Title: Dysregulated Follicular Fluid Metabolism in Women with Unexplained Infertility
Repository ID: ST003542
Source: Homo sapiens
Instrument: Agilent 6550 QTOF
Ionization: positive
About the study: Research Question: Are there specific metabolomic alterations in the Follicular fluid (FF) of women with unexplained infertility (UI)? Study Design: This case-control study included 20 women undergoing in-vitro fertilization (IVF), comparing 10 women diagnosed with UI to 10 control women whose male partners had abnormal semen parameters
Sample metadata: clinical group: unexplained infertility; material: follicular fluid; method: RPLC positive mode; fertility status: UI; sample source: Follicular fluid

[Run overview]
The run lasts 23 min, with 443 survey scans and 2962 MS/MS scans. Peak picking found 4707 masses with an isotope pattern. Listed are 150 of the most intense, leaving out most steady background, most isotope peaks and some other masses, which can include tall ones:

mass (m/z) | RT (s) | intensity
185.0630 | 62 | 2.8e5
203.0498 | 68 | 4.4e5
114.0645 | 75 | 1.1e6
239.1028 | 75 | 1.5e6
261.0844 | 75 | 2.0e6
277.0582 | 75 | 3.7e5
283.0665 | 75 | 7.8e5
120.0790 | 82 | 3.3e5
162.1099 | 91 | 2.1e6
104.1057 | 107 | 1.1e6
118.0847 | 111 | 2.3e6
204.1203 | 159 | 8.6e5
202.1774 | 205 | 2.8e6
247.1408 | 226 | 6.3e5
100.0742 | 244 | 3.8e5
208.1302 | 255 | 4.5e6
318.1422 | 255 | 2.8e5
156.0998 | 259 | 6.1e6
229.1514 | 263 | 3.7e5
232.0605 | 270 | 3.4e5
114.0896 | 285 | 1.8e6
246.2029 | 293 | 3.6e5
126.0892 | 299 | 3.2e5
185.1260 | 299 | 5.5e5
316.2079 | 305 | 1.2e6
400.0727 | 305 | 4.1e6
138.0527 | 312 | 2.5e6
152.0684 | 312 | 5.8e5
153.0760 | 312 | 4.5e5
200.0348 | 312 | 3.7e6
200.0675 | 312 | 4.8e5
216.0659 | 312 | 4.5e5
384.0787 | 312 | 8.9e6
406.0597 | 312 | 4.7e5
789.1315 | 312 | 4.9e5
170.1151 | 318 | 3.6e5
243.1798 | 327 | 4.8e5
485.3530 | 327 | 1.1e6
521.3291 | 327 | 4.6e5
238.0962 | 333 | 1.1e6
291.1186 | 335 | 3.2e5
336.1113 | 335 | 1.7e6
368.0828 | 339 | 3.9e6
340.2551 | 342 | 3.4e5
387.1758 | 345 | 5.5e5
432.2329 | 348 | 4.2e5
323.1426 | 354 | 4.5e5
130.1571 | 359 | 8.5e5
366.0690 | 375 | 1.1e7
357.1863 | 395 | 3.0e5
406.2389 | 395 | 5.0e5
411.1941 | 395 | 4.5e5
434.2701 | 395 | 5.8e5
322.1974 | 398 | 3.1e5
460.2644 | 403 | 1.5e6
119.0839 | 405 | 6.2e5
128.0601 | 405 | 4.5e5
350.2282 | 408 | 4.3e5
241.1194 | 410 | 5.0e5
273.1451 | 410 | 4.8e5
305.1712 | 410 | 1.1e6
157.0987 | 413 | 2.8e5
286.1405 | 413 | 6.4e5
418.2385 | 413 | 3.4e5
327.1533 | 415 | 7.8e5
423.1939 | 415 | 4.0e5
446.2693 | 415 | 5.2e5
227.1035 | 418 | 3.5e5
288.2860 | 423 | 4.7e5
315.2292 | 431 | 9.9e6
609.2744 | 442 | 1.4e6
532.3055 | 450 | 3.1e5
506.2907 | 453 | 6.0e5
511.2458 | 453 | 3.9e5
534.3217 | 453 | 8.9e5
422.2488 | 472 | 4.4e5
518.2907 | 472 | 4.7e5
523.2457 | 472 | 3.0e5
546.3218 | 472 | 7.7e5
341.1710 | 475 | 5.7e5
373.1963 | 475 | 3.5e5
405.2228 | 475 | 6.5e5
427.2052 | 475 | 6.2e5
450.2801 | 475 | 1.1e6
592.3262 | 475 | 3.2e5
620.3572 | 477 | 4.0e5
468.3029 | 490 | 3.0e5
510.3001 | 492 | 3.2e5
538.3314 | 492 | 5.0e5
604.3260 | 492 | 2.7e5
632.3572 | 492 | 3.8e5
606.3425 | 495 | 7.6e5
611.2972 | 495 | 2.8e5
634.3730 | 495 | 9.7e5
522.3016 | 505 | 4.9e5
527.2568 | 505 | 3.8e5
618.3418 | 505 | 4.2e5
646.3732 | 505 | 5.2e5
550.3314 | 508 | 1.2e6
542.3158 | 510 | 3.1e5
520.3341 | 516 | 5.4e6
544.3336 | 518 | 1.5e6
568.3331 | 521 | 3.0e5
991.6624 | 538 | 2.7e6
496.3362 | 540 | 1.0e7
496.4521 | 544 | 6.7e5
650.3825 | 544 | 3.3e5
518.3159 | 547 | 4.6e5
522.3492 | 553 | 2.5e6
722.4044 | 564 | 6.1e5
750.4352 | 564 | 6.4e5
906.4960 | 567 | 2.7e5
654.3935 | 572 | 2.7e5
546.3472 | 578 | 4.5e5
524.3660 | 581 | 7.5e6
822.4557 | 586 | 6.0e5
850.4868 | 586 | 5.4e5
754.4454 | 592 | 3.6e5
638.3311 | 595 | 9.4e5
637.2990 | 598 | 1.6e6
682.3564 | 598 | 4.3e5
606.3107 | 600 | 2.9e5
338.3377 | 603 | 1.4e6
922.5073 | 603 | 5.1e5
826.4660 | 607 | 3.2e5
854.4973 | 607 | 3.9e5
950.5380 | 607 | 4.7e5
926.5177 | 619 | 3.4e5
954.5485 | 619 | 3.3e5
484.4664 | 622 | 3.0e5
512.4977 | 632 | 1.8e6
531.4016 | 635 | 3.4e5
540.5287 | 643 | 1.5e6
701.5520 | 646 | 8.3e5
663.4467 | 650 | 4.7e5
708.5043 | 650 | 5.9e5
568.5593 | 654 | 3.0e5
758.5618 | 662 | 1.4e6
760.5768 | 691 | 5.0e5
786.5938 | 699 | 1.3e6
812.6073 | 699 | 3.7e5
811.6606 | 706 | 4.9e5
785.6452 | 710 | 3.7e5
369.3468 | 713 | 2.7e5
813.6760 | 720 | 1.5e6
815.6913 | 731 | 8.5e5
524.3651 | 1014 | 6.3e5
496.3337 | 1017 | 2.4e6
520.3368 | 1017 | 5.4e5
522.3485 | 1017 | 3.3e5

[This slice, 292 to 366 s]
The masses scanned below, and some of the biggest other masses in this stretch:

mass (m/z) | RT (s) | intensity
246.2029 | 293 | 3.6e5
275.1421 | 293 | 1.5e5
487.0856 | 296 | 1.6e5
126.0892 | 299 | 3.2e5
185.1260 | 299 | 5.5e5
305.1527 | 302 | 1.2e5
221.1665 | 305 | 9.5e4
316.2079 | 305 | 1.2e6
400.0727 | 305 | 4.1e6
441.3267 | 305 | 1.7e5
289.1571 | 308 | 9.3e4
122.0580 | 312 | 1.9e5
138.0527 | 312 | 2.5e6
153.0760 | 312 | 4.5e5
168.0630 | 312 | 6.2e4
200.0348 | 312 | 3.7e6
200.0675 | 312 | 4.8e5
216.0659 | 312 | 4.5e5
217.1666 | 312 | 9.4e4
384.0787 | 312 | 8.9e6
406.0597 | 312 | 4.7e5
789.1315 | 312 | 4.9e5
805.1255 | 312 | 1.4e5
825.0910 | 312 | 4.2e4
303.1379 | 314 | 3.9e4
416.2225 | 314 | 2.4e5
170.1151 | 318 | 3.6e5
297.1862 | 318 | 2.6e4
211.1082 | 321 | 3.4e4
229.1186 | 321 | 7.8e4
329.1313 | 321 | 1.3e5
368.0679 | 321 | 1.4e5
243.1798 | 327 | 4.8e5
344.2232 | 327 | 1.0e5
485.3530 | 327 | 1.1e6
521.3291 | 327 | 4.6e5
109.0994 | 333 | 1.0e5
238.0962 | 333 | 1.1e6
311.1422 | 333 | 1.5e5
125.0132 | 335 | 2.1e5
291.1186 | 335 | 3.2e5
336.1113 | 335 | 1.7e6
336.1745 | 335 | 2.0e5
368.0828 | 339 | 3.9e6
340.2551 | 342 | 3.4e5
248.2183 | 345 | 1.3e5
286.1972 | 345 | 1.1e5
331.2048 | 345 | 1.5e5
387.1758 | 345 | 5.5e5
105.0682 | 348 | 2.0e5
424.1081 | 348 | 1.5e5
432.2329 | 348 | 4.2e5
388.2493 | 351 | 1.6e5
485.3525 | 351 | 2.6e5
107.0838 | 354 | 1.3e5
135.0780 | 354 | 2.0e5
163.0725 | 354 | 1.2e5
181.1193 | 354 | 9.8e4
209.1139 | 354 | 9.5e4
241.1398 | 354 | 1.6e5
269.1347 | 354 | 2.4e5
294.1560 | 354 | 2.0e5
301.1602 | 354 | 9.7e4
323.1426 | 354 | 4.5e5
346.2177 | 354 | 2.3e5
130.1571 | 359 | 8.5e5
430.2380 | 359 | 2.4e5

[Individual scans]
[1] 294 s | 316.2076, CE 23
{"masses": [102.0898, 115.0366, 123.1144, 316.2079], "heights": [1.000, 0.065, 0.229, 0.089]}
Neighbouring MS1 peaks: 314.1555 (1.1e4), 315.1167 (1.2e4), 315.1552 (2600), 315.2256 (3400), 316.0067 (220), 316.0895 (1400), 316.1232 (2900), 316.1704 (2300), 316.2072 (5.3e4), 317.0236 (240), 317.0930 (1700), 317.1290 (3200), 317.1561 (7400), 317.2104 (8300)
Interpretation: Tentative composition C16H30NO5+. This spectrum alone may not be enough to confirm it.
Peak formulas, by exact mass:
  102.0898 C5H12NO+
  316.2079 precursor

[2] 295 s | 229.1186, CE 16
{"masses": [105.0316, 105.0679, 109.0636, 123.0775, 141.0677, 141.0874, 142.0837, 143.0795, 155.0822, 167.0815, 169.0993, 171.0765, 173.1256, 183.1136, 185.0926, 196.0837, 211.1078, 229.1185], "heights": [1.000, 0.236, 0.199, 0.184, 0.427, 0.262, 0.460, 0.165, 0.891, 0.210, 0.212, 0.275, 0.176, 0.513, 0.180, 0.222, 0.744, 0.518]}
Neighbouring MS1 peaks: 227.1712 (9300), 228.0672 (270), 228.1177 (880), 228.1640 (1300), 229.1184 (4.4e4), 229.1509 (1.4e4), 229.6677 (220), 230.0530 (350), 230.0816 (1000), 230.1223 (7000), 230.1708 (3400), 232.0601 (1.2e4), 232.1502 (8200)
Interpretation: Tentative composition C13H18NaO2+. A better scan would help confirm this.
Peak formulas, by exact mass:
  109.0636 C7H9O+
  123.0775 C6H12NaO+
  141.0874 C6H14NaO2+ (loss of C7H4)
  169.0993 C13H13+
  171.0765 C10H12NaO+ (loss of C3H6O)
  185.0926 C11H14NaO+ (loss of C2H4O)
  211.1078 C13H16NaO+ (loss of H2O)
  229.1185 precursor

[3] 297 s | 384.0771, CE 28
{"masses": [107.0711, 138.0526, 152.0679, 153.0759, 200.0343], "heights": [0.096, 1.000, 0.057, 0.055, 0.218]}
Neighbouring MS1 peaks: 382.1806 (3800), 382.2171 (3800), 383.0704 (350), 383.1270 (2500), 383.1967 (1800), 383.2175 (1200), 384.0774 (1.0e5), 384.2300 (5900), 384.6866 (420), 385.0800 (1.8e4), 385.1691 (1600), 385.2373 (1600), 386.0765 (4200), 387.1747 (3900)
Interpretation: Tentative composition C14H18N5O4S2+. This spectrum alone may not be enough to confirm it.
Peak formulas, by exact mass:
  138.0526 C5H6N4O+•
  153.0759 C6H9N4O+

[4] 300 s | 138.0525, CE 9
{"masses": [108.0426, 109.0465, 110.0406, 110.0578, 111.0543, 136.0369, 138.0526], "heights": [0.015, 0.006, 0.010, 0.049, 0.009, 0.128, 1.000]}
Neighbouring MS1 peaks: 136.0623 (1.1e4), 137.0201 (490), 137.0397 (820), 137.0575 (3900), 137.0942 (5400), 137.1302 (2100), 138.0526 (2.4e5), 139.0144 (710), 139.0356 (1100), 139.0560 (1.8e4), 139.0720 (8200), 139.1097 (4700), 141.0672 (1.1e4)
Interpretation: Appears at about the same time as scan 3, which has this ion among its fragments, so it may be a piece formed before the scan. From this scan alone: Neutral losses: CO to 110.0578, CH2O to 108.0426.

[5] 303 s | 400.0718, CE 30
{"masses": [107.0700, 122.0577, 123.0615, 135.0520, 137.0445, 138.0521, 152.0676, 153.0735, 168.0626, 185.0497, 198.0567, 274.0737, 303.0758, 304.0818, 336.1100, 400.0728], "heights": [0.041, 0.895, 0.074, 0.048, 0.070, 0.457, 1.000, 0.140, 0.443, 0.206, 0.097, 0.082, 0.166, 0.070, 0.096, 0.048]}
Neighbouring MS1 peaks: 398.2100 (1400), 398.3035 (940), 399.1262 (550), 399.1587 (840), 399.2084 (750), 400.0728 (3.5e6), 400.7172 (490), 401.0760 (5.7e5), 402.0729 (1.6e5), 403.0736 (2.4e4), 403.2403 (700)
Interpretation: [M+H]+ of C16H15F2N3O5S; best candidate, uncertain: COc1ccnc(CS(=O)(=O)c2nc3ccc(OC(F)F)cc3[nH]2)c1OC. Likely class: Benzimidazoles.
Chance of each structure for C16H15F2N3O5S [M+H]+:
  COc1ccnc(CS(=O)(=O)c2nc3ccc(OC(F)F)cc3[nH]2)c1OC, p=0.60
  other, p=0.40
Peak formulas, by exact mass:
  107.0700 C4H11O3+
  400.0728 precursor

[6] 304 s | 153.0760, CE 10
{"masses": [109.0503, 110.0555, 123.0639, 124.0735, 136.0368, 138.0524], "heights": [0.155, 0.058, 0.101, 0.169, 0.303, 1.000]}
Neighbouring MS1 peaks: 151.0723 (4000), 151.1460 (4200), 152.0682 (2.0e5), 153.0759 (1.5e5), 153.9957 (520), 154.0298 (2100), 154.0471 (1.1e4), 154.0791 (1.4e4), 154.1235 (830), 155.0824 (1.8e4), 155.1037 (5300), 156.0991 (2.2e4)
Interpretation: Ranked ion formulas (unconfirmed): C6H9N4O+ 0.57. If right, neutral C6H8N4O, [M+H]+.

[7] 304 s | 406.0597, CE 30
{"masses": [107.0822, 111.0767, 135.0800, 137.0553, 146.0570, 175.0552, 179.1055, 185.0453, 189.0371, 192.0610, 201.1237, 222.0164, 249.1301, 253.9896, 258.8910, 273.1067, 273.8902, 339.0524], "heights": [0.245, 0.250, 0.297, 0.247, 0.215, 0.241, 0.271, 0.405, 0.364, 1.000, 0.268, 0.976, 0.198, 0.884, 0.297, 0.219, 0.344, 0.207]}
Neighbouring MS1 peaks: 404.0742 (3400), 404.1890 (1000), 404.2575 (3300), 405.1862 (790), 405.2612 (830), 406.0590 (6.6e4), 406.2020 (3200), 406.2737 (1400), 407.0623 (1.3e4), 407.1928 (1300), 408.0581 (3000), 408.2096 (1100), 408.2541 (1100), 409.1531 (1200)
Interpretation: Elutes with scan 3, and together they fit one molecule, C14H17N5O4S2, as [M+H]+ there and [M+Na]+ here. From this scan alone: Tentative composition C16H15F2N3NaO4S+. Likely class: Benzimidazoles.
Peak formulas, by exact mass:
  179.1055 C11H15O2+
  201.1237 C12H15N3+•

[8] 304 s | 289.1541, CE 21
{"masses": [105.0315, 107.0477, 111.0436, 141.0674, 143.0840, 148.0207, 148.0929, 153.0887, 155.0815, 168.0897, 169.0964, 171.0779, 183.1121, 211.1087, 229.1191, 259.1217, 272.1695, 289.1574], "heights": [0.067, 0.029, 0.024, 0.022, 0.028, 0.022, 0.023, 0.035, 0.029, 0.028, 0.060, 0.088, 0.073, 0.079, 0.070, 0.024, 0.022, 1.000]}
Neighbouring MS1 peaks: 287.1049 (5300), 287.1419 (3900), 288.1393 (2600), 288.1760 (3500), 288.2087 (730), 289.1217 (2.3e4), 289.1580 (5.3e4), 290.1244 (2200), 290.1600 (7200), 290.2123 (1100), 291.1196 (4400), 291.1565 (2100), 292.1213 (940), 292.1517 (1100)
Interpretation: Neutral losses: C6H6 to 211.1087. By mass alone: 143.0840 C11H11+, 111.0436 C6H7O2+.

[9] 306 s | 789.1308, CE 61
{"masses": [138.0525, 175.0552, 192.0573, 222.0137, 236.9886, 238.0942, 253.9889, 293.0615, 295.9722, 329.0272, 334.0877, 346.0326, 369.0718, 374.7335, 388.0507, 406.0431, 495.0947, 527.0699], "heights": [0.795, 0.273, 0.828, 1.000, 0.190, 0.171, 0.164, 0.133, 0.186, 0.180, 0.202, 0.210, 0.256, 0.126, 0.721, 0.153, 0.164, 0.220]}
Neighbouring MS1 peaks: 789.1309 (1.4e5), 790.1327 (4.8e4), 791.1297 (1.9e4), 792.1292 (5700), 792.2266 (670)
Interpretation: Comes out with scan 3, and the two masses fit one molecule, C14H17N5O4S2, as [M+H]+ there and [2M+Na]+ here. Going by this scan only: Likely Pantoprazole, COc1ccnc(CS(=O)c2nc3cc(OC(F)F)ccc3[nH]2)c1OC (C16H15F2N3O4S, [2M+Na]+). Likely class: Benzimidazoles. Another ion of the same compound would help confirm this.
Peak formulas, by exact mass:
  138.0525 C5H6N4O+•

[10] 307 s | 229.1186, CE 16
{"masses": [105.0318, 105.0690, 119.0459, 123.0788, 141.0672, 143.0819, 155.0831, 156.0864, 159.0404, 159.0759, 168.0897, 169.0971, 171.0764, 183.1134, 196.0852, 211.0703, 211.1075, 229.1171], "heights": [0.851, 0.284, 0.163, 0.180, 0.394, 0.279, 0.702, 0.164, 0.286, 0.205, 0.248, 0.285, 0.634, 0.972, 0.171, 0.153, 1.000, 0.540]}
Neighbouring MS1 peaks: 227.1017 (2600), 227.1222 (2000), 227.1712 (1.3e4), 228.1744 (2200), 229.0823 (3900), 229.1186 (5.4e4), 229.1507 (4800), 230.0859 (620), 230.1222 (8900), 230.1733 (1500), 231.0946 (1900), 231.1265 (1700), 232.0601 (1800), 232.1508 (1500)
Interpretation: Tentative composition C13H18NaO2+.
Peak formulas, by exact mass:
  105.0318 C7H5O+
  105.0690 C8H9+
  119.0459 C6H8NaO+
  123.0788 C8H11O+
  159.0404 C8H8NaO2+ (loss of C5H10)
  159.0759 C9H12NaO+ (loss of C4H6O)
  171.0764 C10H12NaO+ (loss of C3H6O)
  211.1075 C13H16NaO+ (loss of H2O)
  229.1171 precursor

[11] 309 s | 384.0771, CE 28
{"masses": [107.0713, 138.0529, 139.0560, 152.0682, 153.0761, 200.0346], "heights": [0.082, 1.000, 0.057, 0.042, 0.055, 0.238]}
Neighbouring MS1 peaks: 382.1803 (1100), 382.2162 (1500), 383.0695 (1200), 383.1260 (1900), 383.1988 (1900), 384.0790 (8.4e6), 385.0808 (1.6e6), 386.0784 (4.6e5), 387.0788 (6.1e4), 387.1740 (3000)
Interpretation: Appears at about the same time as scan 9, and together they fit one molecule, C16H15F2N3O4S, as [2M+Na]+ there and [M+H]+ here. [M+H]+ of C16H15F2N3O4S; best candidate, uncertain: Pantoprazole, COc1ccnc(CS(=O)c2nc3cc(OC(F)F)ccc3[nH]2)c1OC. Likely class: Benzimidazoles.
Chance of each structure for C16H15F2N3O4S [M+H]+:
  Pantoprazole, COc1ccnc(CS(=O)c2nc3cc(OC(F)F)ccc3[nH]2)c1OC, p=0.54
  other, p=0.46
Peak formulas, by exact mass:
  138.0529 C7H8NO2+
  200.0346 C8H7FNO4+

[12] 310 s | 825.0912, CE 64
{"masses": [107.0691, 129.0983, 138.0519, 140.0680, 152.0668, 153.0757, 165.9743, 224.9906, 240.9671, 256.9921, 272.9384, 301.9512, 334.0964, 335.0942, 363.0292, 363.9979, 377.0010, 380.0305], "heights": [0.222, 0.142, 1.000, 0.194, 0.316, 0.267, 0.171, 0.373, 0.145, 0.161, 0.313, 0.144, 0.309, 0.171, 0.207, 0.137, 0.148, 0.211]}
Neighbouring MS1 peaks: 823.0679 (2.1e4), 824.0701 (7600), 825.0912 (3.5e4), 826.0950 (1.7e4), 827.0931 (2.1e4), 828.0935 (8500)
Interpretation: By mass alone: 107.0691 C4H11O3+.

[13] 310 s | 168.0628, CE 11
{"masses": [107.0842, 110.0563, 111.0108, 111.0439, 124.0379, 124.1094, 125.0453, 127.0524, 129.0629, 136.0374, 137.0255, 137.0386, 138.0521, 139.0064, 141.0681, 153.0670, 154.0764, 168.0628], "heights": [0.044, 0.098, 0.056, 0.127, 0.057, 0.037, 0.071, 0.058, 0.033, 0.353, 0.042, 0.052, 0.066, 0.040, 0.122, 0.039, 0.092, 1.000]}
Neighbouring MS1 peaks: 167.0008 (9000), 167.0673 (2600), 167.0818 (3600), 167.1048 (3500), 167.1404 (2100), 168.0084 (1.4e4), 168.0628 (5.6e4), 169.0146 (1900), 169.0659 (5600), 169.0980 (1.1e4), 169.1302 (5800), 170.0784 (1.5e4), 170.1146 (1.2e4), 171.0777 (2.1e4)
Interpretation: Neutral losses: CH2O to 138.0521, CH4O to 136.0374.

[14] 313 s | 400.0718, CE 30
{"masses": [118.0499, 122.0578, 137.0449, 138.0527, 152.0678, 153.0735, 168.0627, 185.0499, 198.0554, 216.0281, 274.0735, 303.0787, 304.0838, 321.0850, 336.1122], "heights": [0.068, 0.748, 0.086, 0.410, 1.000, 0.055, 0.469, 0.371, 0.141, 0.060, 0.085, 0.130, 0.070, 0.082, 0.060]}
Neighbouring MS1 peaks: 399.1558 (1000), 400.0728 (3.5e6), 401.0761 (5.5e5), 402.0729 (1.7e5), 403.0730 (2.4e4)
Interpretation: The ion is C16H16F2N3O5S+.

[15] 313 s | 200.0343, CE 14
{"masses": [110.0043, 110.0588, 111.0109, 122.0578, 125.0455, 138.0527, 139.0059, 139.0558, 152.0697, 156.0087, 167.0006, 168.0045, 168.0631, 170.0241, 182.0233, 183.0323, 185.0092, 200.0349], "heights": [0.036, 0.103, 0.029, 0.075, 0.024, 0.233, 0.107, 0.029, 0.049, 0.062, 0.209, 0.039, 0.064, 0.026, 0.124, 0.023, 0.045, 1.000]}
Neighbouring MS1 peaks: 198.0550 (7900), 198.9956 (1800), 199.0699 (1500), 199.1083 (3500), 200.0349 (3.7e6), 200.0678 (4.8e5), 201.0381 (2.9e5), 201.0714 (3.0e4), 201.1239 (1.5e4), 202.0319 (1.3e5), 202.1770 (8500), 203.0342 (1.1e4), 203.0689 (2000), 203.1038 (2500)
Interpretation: This mass peaks at the same time as that of scan 3, whose fragments include this mass, so it may be a piece formed before the scan. Without that clue: Neutral losses: H2O to 182.0233, CH2O to 170.0241.

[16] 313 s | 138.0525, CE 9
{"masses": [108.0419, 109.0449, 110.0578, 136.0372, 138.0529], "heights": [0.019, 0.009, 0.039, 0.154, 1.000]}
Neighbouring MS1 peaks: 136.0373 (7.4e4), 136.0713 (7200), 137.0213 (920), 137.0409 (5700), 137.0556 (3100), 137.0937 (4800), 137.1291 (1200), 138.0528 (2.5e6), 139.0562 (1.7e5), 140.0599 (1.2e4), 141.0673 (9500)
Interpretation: This mass peaks at the same time as that of scan 3, which has this ion among its fragments, so it may be a piece formed before the scan. From this scan alone: Neutral losses: CO to 110.0578, CH2O to 108.0419.

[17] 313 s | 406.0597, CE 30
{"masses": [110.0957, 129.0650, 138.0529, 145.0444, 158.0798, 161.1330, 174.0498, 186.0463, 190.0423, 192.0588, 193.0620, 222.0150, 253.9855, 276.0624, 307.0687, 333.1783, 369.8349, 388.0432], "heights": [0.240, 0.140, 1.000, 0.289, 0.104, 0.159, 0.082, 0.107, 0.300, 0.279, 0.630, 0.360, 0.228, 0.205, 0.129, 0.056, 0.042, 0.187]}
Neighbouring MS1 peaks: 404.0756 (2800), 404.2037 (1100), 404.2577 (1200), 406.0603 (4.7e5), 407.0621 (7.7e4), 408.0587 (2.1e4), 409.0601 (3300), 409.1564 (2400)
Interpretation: Appears at about the same time as scan 9, and together they fit one molecule, C16H15F2N3O4S, as [2M+Na]+ there and [M+Na]+ here. Likely Pantoprazole, COc1ccnc(CS(=O)c2nc3cc(OC(F)F)ccc3[nH]2)c1OC (C16H15F2N3O4S, [M+Na]+). Likely class: Benzimidazoles. Another ion of the same compound would help confirm this.
Peak formulas, by exact mass:
  110.0957 C7H12N+
  129.0650 C5H9N2O2+
  138.0529 C7H8NO2+ (*c1nccc(OC)c1OC)
  158.0798 C7H12NO3+
  307.0687 C15H13F2N2OS+ (loss of CH2NNaO3)

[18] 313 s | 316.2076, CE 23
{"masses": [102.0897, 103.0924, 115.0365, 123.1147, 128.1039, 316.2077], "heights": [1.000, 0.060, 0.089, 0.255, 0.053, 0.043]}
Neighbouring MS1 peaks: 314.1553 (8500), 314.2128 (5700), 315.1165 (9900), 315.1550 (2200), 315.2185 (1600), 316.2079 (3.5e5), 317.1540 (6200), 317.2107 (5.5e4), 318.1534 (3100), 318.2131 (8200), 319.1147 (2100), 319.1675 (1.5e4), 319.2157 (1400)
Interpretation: C16H30NO5+; most likely C16H29NO5 as [M+H]+. No structure assigned. A better scan would help confirm this.
Chance of each structure for C16H29NO5 [M+H]+:
  COC(=O)CCC(=O)OCCN1C(C)(C)CC(O)CC1(C)C, p=0.43
  C=C(CC(=O)OC)OOCCN1C(C)(C)CC(O)CC1(C)C, p=0.05
  COC(=O)CCC(=O)OCCN1C(C)(C)CCC(O)C1(C)C, p=0.04
  other, p=0.48
Peak formulas, by exact mass:
  102.0897 C5H12NO+
  316.2077 precursor

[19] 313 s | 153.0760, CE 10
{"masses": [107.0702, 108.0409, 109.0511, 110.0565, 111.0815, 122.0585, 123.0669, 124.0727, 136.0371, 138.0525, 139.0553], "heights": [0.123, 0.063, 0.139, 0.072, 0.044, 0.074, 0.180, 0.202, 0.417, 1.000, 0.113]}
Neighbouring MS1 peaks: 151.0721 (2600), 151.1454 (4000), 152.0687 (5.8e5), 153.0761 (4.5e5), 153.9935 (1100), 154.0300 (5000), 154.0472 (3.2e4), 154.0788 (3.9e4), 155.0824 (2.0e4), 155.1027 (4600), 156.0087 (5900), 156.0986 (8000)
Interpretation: Ranked ion formulas (unconfirmed): C6H9N4O+ 0.53. If right, neutral C6H8N4O, [M+H]+.

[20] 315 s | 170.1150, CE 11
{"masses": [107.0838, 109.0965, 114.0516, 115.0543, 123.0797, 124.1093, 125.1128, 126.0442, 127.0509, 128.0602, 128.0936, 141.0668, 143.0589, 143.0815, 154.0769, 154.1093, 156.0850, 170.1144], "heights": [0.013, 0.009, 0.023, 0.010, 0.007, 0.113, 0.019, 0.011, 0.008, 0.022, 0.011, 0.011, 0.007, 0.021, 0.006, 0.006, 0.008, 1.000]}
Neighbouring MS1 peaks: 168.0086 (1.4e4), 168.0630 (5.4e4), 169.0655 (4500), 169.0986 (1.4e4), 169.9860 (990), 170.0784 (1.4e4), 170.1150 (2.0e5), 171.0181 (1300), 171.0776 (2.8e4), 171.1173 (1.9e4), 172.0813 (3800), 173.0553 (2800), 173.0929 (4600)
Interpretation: Neutral losses: CH2O2 to 124.1093, C4H8 to 114.0516. By mass alone: 123.0797 C8H11O+, 107.0838 C8H11+.

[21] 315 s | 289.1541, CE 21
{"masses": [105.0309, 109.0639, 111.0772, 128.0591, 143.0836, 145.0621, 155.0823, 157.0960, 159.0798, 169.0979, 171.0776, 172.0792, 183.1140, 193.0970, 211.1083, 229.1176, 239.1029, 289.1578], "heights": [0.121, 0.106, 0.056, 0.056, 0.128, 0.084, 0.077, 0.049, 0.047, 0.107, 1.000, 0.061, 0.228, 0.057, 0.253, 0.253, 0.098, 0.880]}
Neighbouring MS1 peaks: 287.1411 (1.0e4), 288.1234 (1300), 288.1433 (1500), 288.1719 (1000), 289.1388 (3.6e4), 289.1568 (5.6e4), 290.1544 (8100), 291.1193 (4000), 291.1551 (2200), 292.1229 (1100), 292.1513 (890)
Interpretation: Neutral losses: C6H6 to 211.1083. By mass alone: 143.0836 C11H11+. Ranked ion formulas (unconfirmed): C14H26O4P+ 0.16.

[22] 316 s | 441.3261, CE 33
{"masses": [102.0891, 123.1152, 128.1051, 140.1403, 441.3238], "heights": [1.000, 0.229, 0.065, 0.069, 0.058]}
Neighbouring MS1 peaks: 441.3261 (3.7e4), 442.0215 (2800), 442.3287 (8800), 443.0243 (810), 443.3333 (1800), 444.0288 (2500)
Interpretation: Tentative composition C24H45N2O5+. A better scan would help confirm this.

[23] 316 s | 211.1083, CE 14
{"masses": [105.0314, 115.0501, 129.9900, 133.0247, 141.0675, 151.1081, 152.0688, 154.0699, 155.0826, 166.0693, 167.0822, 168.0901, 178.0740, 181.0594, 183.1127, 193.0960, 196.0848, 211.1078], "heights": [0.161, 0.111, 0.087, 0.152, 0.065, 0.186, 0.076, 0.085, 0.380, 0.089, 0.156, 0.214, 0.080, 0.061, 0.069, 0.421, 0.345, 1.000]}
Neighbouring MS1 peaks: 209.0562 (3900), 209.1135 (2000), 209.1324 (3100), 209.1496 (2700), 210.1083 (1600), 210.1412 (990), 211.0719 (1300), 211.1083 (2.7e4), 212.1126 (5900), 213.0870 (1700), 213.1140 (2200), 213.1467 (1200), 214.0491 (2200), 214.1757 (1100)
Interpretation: This mass peaks at the same time as that of scan 2, which has this ion among its fragments, so it may be a piece broken off in the ion source. Going by this scan only: Neutral losses: CO to 183.1127.

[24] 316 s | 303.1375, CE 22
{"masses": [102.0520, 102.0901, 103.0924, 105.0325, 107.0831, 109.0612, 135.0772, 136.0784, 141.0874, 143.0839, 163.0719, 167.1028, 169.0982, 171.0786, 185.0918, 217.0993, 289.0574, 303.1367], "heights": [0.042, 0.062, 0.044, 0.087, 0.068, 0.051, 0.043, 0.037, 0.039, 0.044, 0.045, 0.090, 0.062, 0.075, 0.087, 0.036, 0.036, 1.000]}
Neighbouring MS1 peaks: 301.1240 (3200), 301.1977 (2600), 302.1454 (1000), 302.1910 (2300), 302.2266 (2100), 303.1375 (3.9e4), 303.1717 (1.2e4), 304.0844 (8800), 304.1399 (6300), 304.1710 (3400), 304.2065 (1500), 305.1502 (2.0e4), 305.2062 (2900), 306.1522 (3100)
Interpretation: By mass alone: 143.0839 C11H11+.

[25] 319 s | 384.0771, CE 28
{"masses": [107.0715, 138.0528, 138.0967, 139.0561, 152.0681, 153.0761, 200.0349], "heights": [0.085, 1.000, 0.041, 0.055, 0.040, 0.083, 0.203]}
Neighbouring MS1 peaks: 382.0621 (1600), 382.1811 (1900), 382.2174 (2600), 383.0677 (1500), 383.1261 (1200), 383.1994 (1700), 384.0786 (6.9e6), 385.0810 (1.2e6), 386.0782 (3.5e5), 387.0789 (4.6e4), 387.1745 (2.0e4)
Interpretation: This mass peaks at the same time as that of scan 9, and together they fit one molecule, C16H15F2N3O4S, as [2M+Na]+ there and [M+H]+ here. Without that clue: Tentative composition C14H18N5O4S2+. This spectrum alone may not be enough to confirm it.
Peak formulas, by exact mass:
  138.0528 C5H6N4O+•
  153.0761 C6H9N4O+

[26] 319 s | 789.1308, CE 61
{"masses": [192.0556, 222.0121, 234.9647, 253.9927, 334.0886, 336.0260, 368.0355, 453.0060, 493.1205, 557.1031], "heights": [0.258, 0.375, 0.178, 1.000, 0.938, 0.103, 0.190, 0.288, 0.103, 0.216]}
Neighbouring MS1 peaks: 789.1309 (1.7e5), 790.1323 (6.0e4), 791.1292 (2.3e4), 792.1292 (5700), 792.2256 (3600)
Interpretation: This mass peaks at the same time as that of scan 3, and the two masses fit one molecule, C14H17N5O4S2, as [M+H]+ there and [2M+Na]+ here. Going by this scan only: Likely Pantoprazole, COc1ccnc(CS(=O)c2nc3cc(OC(F)F)ccc3[nH]2)c1OC (C16H15F2N3O4S, [2M+Na]+). Likely class: Benzimidazoles. Another ion of the same compound would help confirm this.

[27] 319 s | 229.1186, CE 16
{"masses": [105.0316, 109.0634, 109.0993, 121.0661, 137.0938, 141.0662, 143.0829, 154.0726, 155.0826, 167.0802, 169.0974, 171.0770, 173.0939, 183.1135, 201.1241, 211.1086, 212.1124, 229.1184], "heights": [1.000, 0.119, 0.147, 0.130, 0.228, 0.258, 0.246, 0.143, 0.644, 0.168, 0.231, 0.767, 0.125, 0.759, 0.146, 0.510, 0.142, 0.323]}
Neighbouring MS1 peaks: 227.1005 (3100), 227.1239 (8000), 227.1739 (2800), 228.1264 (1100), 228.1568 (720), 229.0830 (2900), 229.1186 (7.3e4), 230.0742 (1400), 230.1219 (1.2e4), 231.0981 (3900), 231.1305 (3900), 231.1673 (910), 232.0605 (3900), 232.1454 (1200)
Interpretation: Neutral losses: H2O to 211.1086, CO to 201.1241, CH2O2 to 183.1135, C2H4O2 to 169.0974. By mass alone: 109.0993 C8H13+.

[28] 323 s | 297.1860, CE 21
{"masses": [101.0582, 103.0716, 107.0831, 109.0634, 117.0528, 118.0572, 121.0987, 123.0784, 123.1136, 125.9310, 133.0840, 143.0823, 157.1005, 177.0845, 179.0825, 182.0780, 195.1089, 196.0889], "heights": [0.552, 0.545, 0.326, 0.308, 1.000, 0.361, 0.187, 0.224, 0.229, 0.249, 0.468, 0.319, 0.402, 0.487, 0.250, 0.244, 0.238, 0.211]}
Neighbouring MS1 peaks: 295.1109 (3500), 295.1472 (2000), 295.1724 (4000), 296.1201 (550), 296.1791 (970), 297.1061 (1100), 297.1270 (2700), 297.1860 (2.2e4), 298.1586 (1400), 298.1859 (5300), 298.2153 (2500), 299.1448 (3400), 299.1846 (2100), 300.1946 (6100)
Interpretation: By mass alone: 157.1005 C12H13+.

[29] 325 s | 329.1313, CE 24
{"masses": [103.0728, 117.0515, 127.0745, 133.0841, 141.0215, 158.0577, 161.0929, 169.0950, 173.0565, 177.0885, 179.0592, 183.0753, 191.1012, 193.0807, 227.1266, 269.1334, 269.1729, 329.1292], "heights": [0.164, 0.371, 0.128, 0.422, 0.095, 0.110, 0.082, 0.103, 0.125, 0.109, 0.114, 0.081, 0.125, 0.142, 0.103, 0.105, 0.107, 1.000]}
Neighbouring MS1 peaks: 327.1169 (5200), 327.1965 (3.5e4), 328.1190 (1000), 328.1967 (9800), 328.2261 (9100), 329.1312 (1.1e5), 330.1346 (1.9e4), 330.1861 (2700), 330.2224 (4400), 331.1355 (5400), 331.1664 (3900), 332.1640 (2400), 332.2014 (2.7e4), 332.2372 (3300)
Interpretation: Neutral losses: C6H10O4 to 183.0753. By mass alone: 127.0745 C7H11O2+.

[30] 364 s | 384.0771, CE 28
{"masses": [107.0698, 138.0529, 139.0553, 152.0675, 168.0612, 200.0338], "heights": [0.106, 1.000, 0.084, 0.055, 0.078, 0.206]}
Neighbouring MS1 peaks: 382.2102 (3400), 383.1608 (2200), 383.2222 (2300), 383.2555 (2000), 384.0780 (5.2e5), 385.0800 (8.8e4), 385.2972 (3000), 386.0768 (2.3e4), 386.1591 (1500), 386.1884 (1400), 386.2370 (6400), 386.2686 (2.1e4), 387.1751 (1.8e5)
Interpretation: This mass peaks at the same time as that of scan 9, and the two masses fit one molecule, C16H15F2N3O4S, as [2M+Na]+ there and [M+H]+ here. [M+H]+ of C16H15F2N3O4S; best candidate, uncertain: Pantoprazole, COc1ccnc(CS(=O)c2nc3cc(OC(F)F)ccc3[nH]2)c1OC. Likely class: Benzimidazoles.
Chance of each structure for C16H15F2N3O4S [M+H]+:
  Pantoprazole, COc1ccnc(CS(=O)c2nc3cc(OC(F)F)ccc3[nH]2)c1OC, p=0.54
  other, p=0.46
Peak formulas, by exact mass:
  107.0698 C4H11O3+
  138.0529 C7H8NO2+
  168.0612 C9H8F2N+
  200.0338 C8H7FNO4+

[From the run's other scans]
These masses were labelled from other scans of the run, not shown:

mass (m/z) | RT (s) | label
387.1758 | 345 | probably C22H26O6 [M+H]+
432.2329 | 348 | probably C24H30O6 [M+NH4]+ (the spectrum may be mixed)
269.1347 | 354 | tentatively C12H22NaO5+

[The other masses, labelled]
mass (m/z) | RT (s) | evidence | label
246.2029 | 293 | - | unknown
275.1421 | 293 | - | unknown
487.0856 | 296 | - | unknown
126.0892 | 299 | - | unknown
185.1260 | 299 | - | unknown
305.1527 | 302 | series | probably an ethoxylated polymer, one of a series 44.026 Da apart in neutral mass
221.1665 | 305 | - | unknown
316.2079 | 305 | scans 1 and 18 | probably C16H29NO5 [M+H]+
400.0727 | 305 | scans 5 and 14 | tentatively COc1ccnc(CS(=O)(=O)c2nc3ccc(OC(F)F)cc3[nH]2)c1OC, C16H15F2N3O5S [M+H]+
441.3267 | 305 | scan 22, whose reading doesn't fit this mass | unknown
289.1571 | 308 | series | probably an ethoxylated polymer, one of a series 44.026 Da apart in neutral mass
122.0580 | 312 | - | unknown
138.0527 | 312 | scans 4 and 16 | unknown
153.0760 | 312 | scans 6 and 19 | unknown
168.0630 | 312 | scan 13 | unknown
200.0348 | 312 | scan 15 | unknown
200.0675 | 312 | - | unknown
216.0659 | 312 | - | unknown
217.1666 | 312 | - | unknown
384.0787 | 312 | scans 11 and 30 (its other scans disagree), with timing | probably [M+H]+ of the molecule that gives 406.0597 (likely Pantoprazole)
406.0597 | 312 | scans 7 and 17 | likely Pantoprazole, C16H15F2N3O4S [M+Na]+
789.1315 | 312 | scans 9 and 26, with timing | probably [2M+Na]+ of the molecule that gives 406.0597 (likely Pantoprazole)
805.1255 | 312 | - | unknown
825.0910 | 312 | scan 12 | unknown
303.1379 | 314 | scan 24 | unknown
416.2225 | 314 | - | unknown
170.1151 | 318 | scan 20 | unknown
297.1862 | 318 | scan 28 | unknown
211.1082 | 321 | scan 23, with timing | probably an in-source fragment of the molecule that gives 229.1186 (tentatively C13H18NaO2+)
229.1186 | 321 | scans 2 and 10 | tentatively C13H18NaO2+
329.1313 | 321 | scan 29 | unknown
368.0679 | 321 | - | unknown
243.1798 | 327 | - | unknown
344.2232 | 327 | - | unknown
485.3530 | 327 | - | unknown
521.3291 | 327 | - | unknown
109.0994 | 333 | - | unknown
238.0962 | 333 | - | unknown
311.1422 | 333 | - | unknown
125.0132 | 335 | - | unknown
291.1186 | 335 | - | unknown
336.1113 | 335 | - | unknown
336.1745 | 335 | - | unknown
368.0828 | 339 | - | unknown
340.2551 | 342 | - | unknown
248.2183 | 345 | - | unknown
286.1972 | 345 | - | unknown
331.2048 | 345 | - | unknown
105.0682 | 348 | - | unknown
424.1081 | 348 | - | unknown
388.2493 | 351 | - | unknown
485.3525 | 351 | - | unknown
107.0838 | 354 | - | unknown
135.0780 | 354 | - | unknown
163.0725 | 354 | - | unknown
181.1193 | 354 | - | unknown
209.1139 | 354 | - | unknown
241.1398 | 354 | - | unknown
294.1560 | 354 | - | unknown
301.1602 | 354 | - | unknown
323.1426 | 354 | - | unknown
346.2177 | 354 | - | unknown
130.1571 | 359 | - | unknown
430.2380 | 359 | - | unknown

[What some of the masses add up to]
- At 312 s, 3 masses probably come from one molecule, likely Pantoprazole (C16H15F2N3O4S): 406.0597 [M+Na]+, 384.0787 [M+H]+ and 789.1315 [2M+Na]+.